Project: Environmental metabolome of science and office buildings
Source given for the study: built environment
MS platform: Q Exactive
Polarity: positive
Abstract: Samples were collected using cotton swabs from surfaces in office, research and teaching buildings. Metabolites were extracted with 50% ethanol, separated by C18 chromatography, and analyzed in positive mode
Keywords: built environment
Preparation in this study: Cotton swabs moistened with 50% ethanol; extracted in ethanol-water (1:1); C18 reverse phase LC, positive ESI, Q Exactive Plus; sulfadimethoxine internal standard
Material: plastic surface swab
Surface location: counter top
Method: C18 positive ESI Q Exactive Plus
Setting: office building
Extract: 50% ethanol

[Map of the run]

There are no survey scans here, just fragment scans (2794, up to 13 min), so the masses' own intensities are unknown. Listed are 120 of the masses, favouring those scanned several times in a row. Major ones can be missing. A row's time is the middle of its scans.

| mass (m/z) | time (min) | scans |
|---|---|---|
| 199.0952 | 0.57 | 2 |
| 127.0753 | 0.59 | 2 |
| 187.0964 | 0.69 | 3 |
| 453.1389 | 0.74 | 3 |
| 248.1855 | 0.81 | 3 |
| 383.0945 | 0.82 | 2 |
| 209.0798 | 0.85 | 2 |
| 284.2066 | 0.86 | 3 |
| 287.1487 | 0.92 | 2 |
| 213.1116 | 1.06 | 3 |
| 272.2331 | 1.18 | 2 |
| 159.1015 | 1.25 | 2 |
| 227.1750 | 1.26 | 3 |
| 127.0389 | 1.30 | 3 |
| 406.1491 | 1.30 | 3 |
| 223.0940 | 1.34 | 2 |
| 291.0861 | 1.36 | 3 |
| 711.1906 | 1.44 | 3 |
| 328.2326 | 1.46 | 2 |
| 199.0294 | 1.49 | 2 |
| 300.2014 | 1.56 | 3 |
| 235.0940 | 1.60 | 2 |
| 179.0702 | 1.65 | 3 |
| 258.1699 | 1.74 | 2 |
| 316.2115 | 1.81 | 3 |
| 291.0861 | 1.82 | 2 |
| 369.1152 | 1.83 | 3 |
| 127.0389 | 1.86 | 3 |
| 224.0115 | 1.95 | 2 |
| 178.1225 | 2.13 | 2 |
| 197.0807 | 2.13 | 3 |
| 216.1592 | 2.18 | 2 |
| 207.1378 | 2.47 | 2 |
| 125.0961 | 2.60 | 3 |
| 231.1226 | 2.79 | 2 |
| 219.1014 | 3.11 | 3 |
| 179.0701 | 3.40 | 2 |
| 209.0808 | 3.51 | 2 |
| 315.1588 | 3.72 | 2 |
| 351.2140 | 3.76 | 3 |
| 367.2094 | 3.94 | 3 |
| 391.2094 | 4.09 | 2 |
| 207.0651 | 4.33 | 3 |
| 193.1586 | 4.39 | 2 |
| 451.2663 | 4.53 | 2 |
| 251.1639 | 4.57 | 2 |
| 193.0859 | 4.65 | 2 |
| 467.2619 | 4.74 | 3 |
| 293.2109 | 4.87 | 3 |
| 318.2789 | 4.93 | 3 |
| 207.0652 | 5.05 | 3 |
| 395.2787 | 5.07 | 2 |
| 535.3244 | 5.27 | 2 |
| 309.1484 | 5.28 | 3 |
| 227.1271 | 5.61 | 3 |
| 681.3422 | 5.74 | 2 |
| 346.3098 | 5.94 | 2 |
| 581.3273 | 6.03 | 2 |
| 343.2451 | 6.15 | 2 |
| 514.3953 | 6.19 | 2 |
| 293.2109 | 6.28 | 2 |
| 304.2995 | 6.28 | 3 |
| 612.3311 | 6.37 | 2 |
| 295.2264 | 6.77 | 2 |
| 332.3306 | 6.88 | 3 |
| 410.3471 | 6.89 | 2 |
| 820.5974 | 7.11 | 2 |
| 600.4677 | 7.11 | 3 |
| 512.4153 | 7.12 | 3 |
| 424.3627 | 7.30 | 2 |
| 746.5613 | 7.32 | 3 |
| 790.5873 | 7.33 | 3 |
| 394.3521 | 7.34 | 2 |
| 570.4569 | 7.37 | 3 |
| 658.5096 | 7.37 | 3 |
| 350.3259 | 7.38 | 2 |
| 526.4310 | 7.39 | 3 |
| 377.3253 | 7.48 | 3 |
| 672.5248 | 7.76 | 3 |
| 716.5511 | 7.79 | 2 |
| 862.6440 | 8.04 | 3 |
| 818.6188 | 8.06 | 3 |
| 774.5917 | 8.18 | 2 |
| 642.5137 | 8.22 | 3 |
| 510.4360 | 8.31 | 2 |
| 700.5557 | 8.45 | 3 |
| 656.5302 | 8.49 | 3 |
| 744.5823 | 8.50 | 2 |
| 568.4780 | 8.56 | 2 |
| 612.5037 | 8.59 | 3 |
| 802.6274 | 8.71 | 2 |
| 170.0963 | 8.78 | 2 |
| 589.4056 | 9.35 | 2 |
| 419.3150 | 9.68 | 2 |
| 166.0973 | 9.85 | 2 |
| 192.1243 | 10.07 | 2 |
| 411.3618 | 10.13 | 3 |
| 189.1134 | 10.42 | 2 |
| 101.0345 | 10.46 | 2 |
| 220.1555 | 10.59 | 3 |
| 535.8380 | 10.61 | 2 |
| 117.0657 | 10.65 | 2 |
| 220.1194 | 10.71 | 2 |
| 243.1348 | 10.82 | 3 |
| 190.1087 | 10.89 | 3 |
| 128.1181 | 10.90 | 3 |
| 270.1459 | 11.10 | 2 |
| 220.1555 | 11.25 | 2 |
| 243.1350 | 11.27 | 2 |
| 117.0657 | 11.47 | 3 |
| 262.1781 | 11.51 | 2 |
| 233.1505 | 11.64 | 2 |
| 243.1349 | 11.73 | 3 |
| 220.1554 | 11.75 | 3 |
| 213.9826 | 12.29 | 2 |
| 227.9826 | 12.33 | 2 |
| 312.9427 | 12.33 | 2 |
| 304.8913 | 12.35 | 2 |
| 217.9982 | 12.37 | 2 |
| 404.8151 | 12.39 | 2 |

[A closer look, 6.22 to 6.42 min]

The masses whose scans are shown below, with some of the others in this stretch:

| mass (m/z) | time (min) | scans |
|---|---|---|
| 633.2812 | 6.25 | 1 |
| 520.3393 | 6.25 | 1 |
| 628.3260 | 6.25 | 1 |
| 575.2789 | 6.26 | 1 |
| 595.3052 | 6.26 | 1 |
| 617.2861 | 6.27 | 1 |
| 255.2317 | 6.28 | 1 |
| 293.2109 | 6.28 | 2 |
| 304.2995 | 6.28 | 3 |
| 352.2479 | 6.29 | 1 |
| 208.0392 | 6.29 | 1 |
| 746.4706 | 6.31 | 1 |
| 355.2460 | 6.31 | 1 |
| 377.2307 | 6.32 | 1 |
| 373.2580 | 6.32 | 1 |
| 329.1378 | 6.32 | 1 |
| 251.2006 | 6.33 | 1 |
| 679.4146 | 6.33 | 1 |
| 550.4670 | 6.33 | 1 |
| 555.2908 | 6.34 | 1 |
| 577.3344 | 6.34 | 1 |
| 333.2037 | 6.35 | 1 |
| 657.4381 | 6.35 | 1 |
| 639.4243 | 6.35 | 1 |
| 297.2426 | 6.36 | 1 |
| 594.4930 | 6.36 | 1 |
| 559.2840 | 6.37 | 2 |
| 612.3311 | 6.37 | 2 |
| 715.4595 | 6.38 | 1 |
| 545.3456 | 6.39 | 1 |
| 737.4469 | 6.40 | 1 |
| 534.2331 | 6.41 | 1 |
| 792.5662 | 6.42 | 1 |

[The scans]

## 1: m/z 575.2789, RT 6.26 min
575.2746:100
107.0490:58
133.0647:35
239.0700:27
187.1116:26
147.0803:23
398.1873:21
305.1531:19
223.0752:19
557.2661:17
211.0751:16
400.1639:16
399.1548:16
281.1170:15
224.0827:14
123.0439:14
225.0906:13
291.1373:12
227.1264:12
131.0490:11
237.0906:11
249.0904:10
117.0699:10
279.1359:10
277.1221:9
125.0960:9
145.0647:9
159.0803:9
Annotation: Small ions: 125.0960 C8H13O+, 123.0439 C7H7O2+, 117.0699 C9H9+, 107.0490 C7H7O+. No formula scored well. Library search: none.

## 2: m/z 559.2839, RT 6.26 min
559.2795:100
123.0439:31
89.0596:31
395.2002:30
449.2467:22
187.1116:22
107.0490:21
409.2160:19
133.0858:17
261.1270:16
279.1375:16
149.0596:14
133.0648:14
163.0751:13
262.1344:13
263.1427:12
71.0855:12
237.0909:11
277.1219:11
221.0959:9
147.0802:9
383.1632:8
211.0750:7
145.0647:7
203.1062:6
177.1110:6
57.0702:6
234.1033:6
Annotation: Small ions: 133.0858 C6H13O3+, 123.0439 C7H7O2+, 107.0490 C7H7O+, 89.0596 C4H9O2+, 71.0855 C5H11+, 57.0702 C4H9+. Possible markers: 133.0858 (polyethylene glycol unit), 89.0596 (polyethylene glycol unit). No formula scored well. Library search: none.

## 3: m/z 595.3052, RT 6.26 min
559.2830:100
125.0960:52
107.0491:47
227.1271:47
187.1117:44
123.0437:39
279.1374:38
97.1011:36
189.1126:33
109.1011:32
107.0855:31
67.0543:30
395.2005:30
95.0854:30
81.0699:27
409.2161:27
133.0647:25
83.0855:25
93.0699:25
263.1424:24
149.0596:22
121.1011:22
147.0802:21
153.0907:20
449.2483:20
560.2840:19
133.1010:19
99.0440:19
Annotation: Ion formula C38H43O6+; adduct and structure open. Another ion of the same compound would help confirm this.
Assigned peaks: 559.2830 C38H39O4+ (2 H2O lost); 449.2483 C32H33O2+; 409.2161 C29H29O2+; 395.2005 C28H27O2+; 279.1374 C19H19O2+; 263.1424 C19H19O+; 227.1271 C12H19O4+; 189.1126 C9H17O4+; 187.1117 C13H15O+; 153.0907 C9H13O2+; 149.0596 C9H9O2+; 147.0802 C10H11O+; 133.1010 C10H13+; 133.0647 C9H9O+; 125.0960 C8H13O+; 123.0437 C7H7O2+; 121.1011 C9H13+; 109.1011 C8H13+; 107.0855 C8H11+; 107.0491 C7H7O+; 99.0440 C5H7O2+; 97.1011 C7H13+; 95.0854 C7H11+; 93.0699 C7H9+; 83.0855 C6H11+; 81.0699 C6H9+; 67.0543 C5H7+

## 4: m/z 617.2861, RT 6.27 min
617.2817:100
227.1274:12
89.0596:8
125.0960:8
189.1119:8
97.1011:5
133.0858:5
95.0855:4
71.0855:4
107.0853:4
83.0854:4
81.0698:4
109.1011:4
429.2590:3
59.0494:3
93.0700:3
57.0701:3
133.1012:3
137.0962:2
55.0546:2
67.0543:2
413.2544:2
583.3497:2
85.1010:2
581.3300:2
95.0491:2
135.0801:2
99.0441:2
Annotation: Small ions: 137.0962 C9H13O+, 135.0801 C9H11O+, 133.1012 C10H13+, 133.0858 C6H13O3+, 125.0960 C8H13O+, 109.1011 C8H13+, 107.0853 C8H11+, 99.0441 C5H7O2+, 97.1011 C7H13+, 95.0855 C7H11+, 95.0491 C6H7O+, 93.0700 C7H9+, 89.0596 C4H9O2+, 85.1010 C6H13+, 83.0854 C6H11+, 81.0698 C6H9+, 71.0855 C5H11+, 67.0543 C5H7+, 59.0494 C3H7O+, 57.0701 C4H9+, 55.0546 C4H7+. Possible markers: 133.0858 (polyethylene glycol unit), 89.0596 (polyethylene glycol unit). No formula scored well. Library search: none.

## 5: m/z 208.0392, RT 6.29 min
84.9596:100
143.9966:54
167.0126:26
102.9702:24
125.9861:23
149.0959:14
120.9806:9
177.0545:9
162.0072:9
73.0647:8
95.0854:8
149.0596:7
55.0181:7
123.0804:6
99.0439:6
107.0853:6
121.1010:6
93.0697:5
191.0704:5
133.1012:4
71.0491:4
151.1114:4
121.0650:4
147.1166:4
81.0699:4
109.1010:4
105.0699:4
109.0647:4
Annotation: Probably not a sample metabolite as such: calcium adduct ion, CaC7H10N3O2+. A better scan would help confirm this.

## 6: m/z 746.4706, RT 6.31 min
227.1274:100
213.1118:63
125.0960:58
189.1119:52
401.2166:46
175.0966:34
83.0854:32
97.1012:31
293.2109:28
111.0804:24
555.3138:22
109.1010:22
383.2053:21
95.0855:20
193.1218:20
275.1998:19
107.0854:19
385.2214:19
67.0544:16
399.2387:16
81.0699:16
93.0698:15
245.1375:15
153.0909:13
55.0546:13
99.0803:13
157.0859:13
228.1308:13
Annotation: Small ions: 157.0859 C8H13O3+, 153.0909 C9H13O2+, 125.0960 C8H13O+, 111.0804 C7H11O+, 109.1010 C8H13+, 107.0854 C8H11+, 99.0803 C6H11O+, 97.1012 C7H13+, 95.0855 C7H11+, 93.0698 C7H9+, 83.0854 C6H11+, 81.0699 C6H9+, 67.0544 C5H7+, 55.0546 C4H7+. No formula scored well. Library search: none.

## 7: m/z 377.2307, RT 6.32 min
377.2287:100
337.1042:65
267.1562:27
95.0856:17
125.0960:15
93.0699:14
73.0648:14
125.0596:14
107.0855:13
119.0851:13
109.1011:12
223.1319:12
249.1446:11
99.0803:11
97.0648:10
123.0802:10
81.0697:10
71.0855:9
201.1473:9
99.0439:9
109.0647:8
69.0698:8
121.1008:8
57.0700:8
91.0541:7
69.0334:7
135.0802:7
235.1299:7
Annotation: Best ion formula, uncertain: C20H34NaO5+. A better scan would help confirm this.
Assigned peaks: 377.2287 C20H34NaO5+ precursor; 267.1562 C13H24NaO4+; 235.1299 C12H20NaO3+; 223.1319 C13H19O3+; 135.0802 C9H11O+; 125.0960 C8H13O+; 125.0596 C7H9O2+; 123.0802 C8H11O+; 121.1008 C9H13+; 119.0851 C9H11+; 109.1011 C8H13+; 109.0647 C7H9O+; 107.0855 C8H11+; 99.0803 C6H11O+; 99.0439 C5H7O2+; 97.0648 C6H9O+; 95.0856 C7H11+; 93.0699 C7H9+; 91.0541 C7H7+; 81.0697 C6H9+; 73.0648 C4H9O+; 71.0855 C5H11+; 69.0698 C5H9+; 69.0334 C4H5O+; 57.0700 C4H9+

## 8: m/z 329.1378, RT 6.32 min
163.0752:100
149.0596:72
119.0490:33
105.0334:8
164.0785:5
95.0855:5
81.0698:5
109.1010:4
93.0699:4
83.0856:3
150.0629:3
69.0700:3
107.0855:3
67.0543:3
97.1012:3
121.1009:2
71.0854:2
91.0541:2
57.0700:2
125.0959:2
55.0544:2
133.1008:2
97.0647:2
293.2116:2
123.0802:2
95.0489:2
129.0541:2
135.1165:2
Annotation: Tentatively 2-(2-benzoyloxyethoxy)ethyl 4-methylbenzoate, Cc1ccc(C(=O)OCCOCCOC(=O)c2ccccc2)cc1 (C19H20O5, [M+H]+).
Assigned peaks: 163.0752 C10H11O2+; 149.0596 C9H9O2+; 119.0490 C8H7O+; 105.0334 C7H5O+; 95.0855 C7H11+; 81.0698 C6H9+
Chance of each structure for C19H20O5 [M+H]+: 2-(2-benzoyloxyethoxy)ethyl 4-methylbenzoate, Cc1ccc(C(=O)OCCOCCOC(=O)c2ccccc2)cc1 (0.60); not listed (0.40)

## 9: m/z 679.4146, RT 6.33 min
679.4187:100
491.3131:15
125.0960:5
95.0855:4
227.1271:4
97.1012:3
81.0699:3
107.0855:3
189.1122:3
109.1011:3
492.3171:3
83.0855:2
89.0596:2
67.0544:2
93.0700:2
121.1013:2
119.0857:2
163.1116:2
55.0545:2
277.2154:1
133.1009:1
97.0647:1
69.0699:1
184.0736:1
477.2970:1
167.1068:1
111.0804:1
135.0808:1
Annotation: Small ions: 167.1068 C10H15O2+, 163.1116 C11H15O+, 135.0808 C9H11O+, 133.1009 C10H13+, 125.0960 C8H13O+, 121.1013 C9H13+, 119.0857 C9H11+, 111.0804 C7H11O+, 109.1011 C8H13+, 107.0855 C8H11+, 97.1012 C7H13+, 97.0647 C6H9O+, 95.0855 C7H11+, 93.0700 C7H9+, 89.0596 C4H9O2+, 83.0855 C6H11+, 81.0699 C6H9+, 69.0699 C5H9+, 67.0544 C5H7+, 55.0545 C4H7+. Possible markers: 89.0596 (polyethylene glycol unit). Ranked ion formulas (unconfirmed): C32H65NaO11P+ 0.10. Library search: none.

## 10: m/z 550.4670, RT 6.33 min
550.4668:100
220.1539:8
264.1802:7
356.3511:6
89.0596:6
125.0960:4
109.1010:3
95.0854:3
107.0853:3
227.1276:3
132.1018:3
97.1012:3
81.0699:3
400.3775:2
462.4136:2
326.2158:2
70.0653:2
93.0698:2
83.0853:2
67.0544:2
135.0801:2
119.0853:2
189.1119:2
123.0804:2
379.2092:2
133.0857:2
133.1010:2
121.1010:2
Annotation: Ranked ion formulas (unconfirmed): C30H64NO7+ 0.87. Under C30H64NO7+: peaks explained: 462.4136 C26H56NO5+, 400.3775 C24H50NO3+, 356.3511 C22H46NO2+, 264.1802 C12H26NO5+, 227.1276 C12H19O4+, 220.1539 C10H22NO4+, 189.1119 C9H17O4+, 135.0801 C9H11O+, 133.1010 C10H13+, 125.0960 C8H13O+, 123.0804 C8H11O+, 121.1010 C9H13+, 119.0853 C9H11+, 109.1010 C8H13+, 107.0853 C8H11+, 97.1012 C7H13+, 95.0854 C7H11+, 93.0698 C7H9+, 83.0853 C6H11+, 81.0699 C6H9+, 67.0544 C5H7+. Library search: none.

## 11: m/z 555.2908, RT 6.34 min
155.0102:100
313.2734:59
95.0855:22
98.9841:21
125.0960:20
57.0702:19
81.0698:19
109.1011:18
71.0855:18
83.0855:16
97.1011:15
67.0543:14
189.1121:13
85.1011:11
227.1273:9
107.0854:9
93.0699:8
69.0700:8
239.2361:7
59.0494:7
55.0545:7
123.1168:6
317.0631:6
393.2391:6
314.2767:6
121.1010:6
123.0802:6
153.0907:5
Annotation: Likely the lipid LPI 16:0 (C25H49O12P, [M+H-H2O]+).
Assigned peaks: 393.2391 C19H38O6P+; 317.0631 C9H18O10P+; 313.2734 C19H37O3+; 239.2361 C16H31O+; 227.1273 C12H19O4+; 189.1121 C9H17O4+; 155.0102 C3H8O5P+; 153.0907 C9H13O2+; 125.0960 C8H13O+; 123.1168 C9H15+; 123.0802 C8H11O+; 121.1010 C9H13+; 109.1011 C8H13+; 107.0854 C8H11+; 98.9841 H4O4P+; 97.1011 C7H13+; 95.0855 C7H11+; 93.0699 C7H9+; 85.1011 C6H13+; 83.0855 C6H11+; 81.0698 C6H9+; 71.0855 C5H11+; 69.0700 C5H9+; 67.0543 C5H7+; 59.0494 C3H7O+; 57.0702 C4H9+; 55.0545 C4H7+

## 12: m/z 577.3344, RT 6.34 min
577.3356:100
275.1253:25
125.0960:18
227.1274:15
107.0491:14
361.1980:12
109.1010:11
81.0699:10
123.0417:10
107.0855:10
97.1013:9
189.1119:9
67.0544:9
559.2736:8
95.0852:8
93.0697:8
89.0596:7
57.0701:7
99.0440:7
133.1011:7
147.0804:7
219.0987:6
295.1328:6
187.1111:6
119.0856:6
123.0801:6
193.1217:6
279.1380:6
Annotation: Likely formula C30H50O9 ([M+Na]+, ion C30H50NaO9+). A better scan would help confirm this.
Assigned peaks: 577.3356 C30H50NaO9+ precursor; 361.1980 C19H30NaO5+; 295.1328 C19H19O3+; 279.1380 C19H19O2+; 275.1253 C14H20NaO4+; 227.1274 C12H19O4+; 219.0987 C11H16NaO3+; 193.1217 C12H17O2+; 189.1119 C9H17O4+; 187.1111 C13H15O+; 147.0804 C10H11O+; 133.1011 C10H13+; 125.0960 C8H13O+; 123.0801 C8H11O+; 123.0417 C5H8NaO2+; 119.0856 C9H11+; 109.1010 C8H13+; 107.0855 C8H11+; 107.0491 C7H7O+; 99.0440 C5H7O2+; 97.1013 C7H13+; 95.0852 C7H11+; 93.0697 C7H9+; 89.0596 C4H9O2+; 81.0699 C6H9+; 67.0544 C5H7+; 57.0701 C4H9+

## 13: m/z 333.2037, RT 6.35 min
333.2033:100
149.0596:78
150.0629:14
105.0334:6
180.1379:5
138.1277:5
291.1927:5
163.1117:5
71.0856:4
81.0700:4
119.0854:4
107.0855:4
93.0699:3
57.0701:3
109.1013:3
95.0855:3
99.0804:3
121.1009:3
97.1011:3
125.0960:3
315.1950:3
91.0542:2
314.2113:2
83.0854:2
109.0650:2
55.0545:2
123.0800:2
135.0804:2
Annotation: Best ion formula, uncertain: C18H30NaO4+. Another ion of the same compound would help confirm this.
Assigned peaks: 333.2033 C18H30NaO4+ precursor; 291.1927 C16H28NaO3+ (C2H2O lost); 163.1117 C11H15O+; 149.0596 C9H9O2+; 119.0854 C9H11+; 109.1013 C8H13+; 107.0855 C8H11+; 105.0334 C7H5O+; 93.0699 C7H9+; 81.0700 C6H9+; 71.0856 C5H11+; 57.0701 C4H9+

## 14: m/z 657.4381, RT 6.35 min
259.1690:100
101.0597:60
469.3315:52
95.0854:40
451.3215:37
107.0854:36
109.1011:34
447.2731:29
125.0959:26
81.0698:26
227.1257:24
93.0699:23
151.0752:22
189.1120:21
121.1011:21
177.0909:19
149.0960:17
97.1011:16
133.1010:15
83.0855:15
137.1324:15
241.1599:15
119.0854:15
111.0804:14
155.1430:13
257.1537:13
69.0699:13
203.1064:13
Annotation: Small ions: 155.1430 C10H19O+, 151.0752 C9H11O2+, 149.0960 C10H13O+, 137.1324 C10H17+, 133.1010 C10H13+, 125.0959 C8H13O+, 121.1011 C9H13+, 119.0854 C9H11+, 111.0804 C7H11O+, 109.1011 C8H13+, 107.0854 C8H11+, 101.0597 C5H9O2+, 97.1011 C7H13+, 95.0854 C7H11+, 93.0699 C7H9+, 83.0855 C6H11+, 81.0698 C6H9+, 69.0699 C5H9+. No formula scored well. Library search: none.

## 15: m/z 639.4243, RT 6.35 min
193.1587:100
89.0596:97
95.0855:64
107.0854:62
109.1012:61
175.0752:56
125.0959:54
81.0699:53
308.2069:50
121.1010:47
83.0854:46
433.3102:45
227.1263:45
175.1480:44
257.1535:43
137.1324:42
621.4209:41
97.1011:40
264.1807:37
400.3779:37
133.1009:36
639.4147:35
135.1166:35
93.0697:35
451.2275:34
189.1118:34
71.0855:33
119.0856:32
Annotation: Small ions: 137.1324 C10H17+, 135.1166 C10H15+, 133.1009 C10H13+, 125.0959 C8H13O+, 121.1010 C9H13+, 119.0856 C9H11+, 109.1012 C8H13+, 107.0854 C8H11+, 97.1011 C7H13+, 95.0855 C7H11+, 93.0697 C7H9+, 89.0596 C4H9O2+, 83.0854 C6H11+, 81.0699 C6H9+, 71.0855 C5H11+. Possible markers: 89.0596 (polyethylene glycol unit). No formula scored well. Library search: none.

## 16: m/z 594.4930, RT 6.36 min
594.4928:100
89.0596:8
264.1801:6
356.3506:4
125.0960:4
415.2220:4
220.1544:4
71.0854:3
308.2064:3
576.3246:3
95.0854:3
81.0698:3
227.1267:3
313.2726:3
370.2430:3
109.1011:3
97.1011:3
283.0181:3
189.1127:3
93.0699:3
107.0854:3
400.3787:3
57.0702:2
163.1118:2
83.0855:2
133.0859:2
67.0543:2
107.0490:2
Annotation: Best ion formula, uncertain: C32H68NO8+.
Assigned peaks: 594.4928 C32H68NO8+ precursor; 400.3787 C24H50NO3+; 370.2430 C16H36NO8+; 313.2726 C19H37O3+; 308.2064 C14H30NO6+; 264.1801 C12H26NO5+; 227.1267 C12H19O4+; 220.1544 C10H22NO4+; 189.1127 C9H17O4+; 163.1118 C11H15O+; 125.0960 C8H13O+; 109.1011 C8H13+; 107.0854 C8H11+; 107.0490 C7H7O+; 97.1011 C7H13+; 95.0854 C7H11+; 93.0699 C7H9+; 83.0855 C6H11+; 81.0698 C6H9+; 71.0854 C5H11+; 67.0543 C5H7+; 57.0702 C4H9+

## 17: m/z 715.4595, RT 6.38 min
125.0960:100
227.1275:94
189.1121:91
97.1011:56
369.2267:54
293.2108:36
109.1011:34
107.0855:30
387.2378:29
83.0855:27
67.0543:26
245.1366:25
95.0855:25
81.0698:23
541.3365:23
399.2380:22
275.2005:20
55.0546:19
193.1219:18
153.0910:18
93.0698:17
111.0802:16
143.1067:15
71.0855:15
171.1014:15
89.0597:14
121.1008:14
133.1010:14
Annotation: Small ions: 171.1014 C9H15O3+, 153.0910 C9H13O2+, 143.1067 C8H15O2+, 133.1010 C10H13+, 125.0960 C8H13O+, 121.1008 C9H13+, 111.0802 C7H11O+, 109.1011 C8H13+, 107.0855 C8H11+, 97.1011 C7H13+, 95.0855 C7H11+, 93.0698 C7H9+, 89.0597 C4H9O2+, 83.0855 C6H11+, 81.0698 C6H9+, 71.0855 C5H11+, 67.0543 C5H7+, 55.0546 C4H7+. No formula scored well. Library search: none.

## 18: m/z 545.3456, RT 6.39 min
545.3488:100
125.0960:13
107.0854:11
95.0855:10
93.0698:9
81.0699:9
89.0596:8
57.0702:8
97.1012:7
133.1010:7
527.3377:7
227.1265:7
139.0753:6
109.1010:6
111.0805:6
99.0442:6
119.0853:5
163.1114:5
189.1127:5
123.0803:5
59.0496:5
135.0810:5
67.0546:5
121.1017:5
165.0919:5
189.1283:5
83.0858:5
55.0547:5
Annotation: Best ion formula, uncertain: C32H49O7+. A better scan would help confirm this.
Assigned peaks: 545.3488 C32H49O7+ precursor; 527.3377 C32H47O6+ (H2O lost); 189.1127 C9H17O4+; 163.1114 C11H15O+; 139.0753 C8H11O2+; 135.0810 C9H11O+; 133.1010 C10H13+; 125.0960 C8H13O+; 123.0803 C8H11O+; 121.1017 C9H13+; 119.0853 C9H11+; 111.0805 C7H11O+; 109.1010 C8H13+; 107.0854 C8H11+; 99.0442 C5H7O2+; 97.1012 C7H13+; 95.0855 C7H11+; 93.0698 C7H9+; 83.0858 C6H11+; 81.0699 C6H9+; 67.0546 C5H7+; 59.0496 C3H7O+; 57.0702 C4H9+; 55.0547 C4H7+

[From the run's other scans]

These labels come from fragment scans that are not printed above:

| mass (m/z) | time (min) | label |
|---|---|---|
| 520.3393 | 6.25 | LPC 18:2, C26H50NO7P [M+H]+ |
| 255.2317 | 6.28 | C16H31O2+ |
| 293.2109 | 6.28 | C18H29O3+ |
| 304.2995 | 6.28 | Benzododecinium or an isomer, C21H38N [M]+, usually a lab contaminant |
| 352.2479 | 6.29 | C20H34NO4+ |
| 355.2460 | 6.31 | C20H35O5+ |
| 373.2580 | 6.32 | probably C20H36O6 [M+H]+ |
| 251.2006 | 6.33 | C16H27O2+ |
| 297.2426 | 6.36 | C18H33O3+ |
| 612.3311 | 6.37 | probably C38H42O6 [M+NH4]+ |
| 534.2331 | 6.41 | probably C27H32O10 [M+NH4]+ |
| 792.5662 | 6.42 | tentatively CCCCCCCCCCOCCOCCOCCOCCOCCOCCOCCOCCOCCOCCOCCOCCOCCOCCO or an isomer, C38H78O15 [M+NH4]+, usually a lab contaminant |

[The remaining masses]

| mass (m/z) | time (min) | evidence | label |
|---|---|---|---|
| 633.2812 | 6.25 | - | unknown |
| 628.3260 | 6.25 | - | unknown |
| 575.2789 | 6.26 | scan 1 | unknown |
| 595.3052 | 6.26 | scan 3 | probably C38H43O6+ |
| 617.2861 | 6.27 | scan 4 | unknown |
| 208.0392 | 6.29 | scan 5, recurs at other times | probably a calcium adduct ion (perhaps background, or a peak's tail) |
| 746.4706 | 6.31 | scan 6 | unknown |
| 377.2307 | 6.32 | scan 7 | tentatively C20H34NaO5+ |
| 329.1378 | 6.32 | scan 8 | tentatively 2-(2-benzoyloxyethoxy)ethyl 4-methylbenzoate, C19H20O5 [M+H]+, usually a lab contaminant |
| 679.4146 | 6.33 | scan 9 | unknown |
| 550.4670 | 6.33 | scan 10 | unknown |
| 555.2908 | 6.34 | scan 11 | likely LPI 16:0, C25H49O12P [M+H-H2O]+ |
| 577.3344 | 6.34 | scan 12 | probably C30H50O9 [M+Na]+ |
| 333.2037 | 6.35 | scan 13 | tentatively C18H30NaO4+ |
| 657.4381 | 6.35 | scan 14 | unknown |
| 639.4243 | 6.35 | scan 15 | unknown |
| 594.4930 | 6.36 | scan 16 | tentatively C32H68NO8+ |
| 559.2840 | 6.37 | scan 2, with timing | probably [M+H-2H2O]+ of the molecule that gives 612.3311 (C38H42O6) |
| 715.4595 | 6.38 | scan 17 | unknown |
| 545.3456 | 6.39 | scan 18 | tentatively C32H49O7+ |
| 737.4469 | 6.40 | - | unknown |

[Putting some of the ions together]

- At 6.37 min, 2 masses probably come from one molecule, C38H42O6: 612.3311 [M+NH4]+ and 559.2840 [M+H-2H2O]+.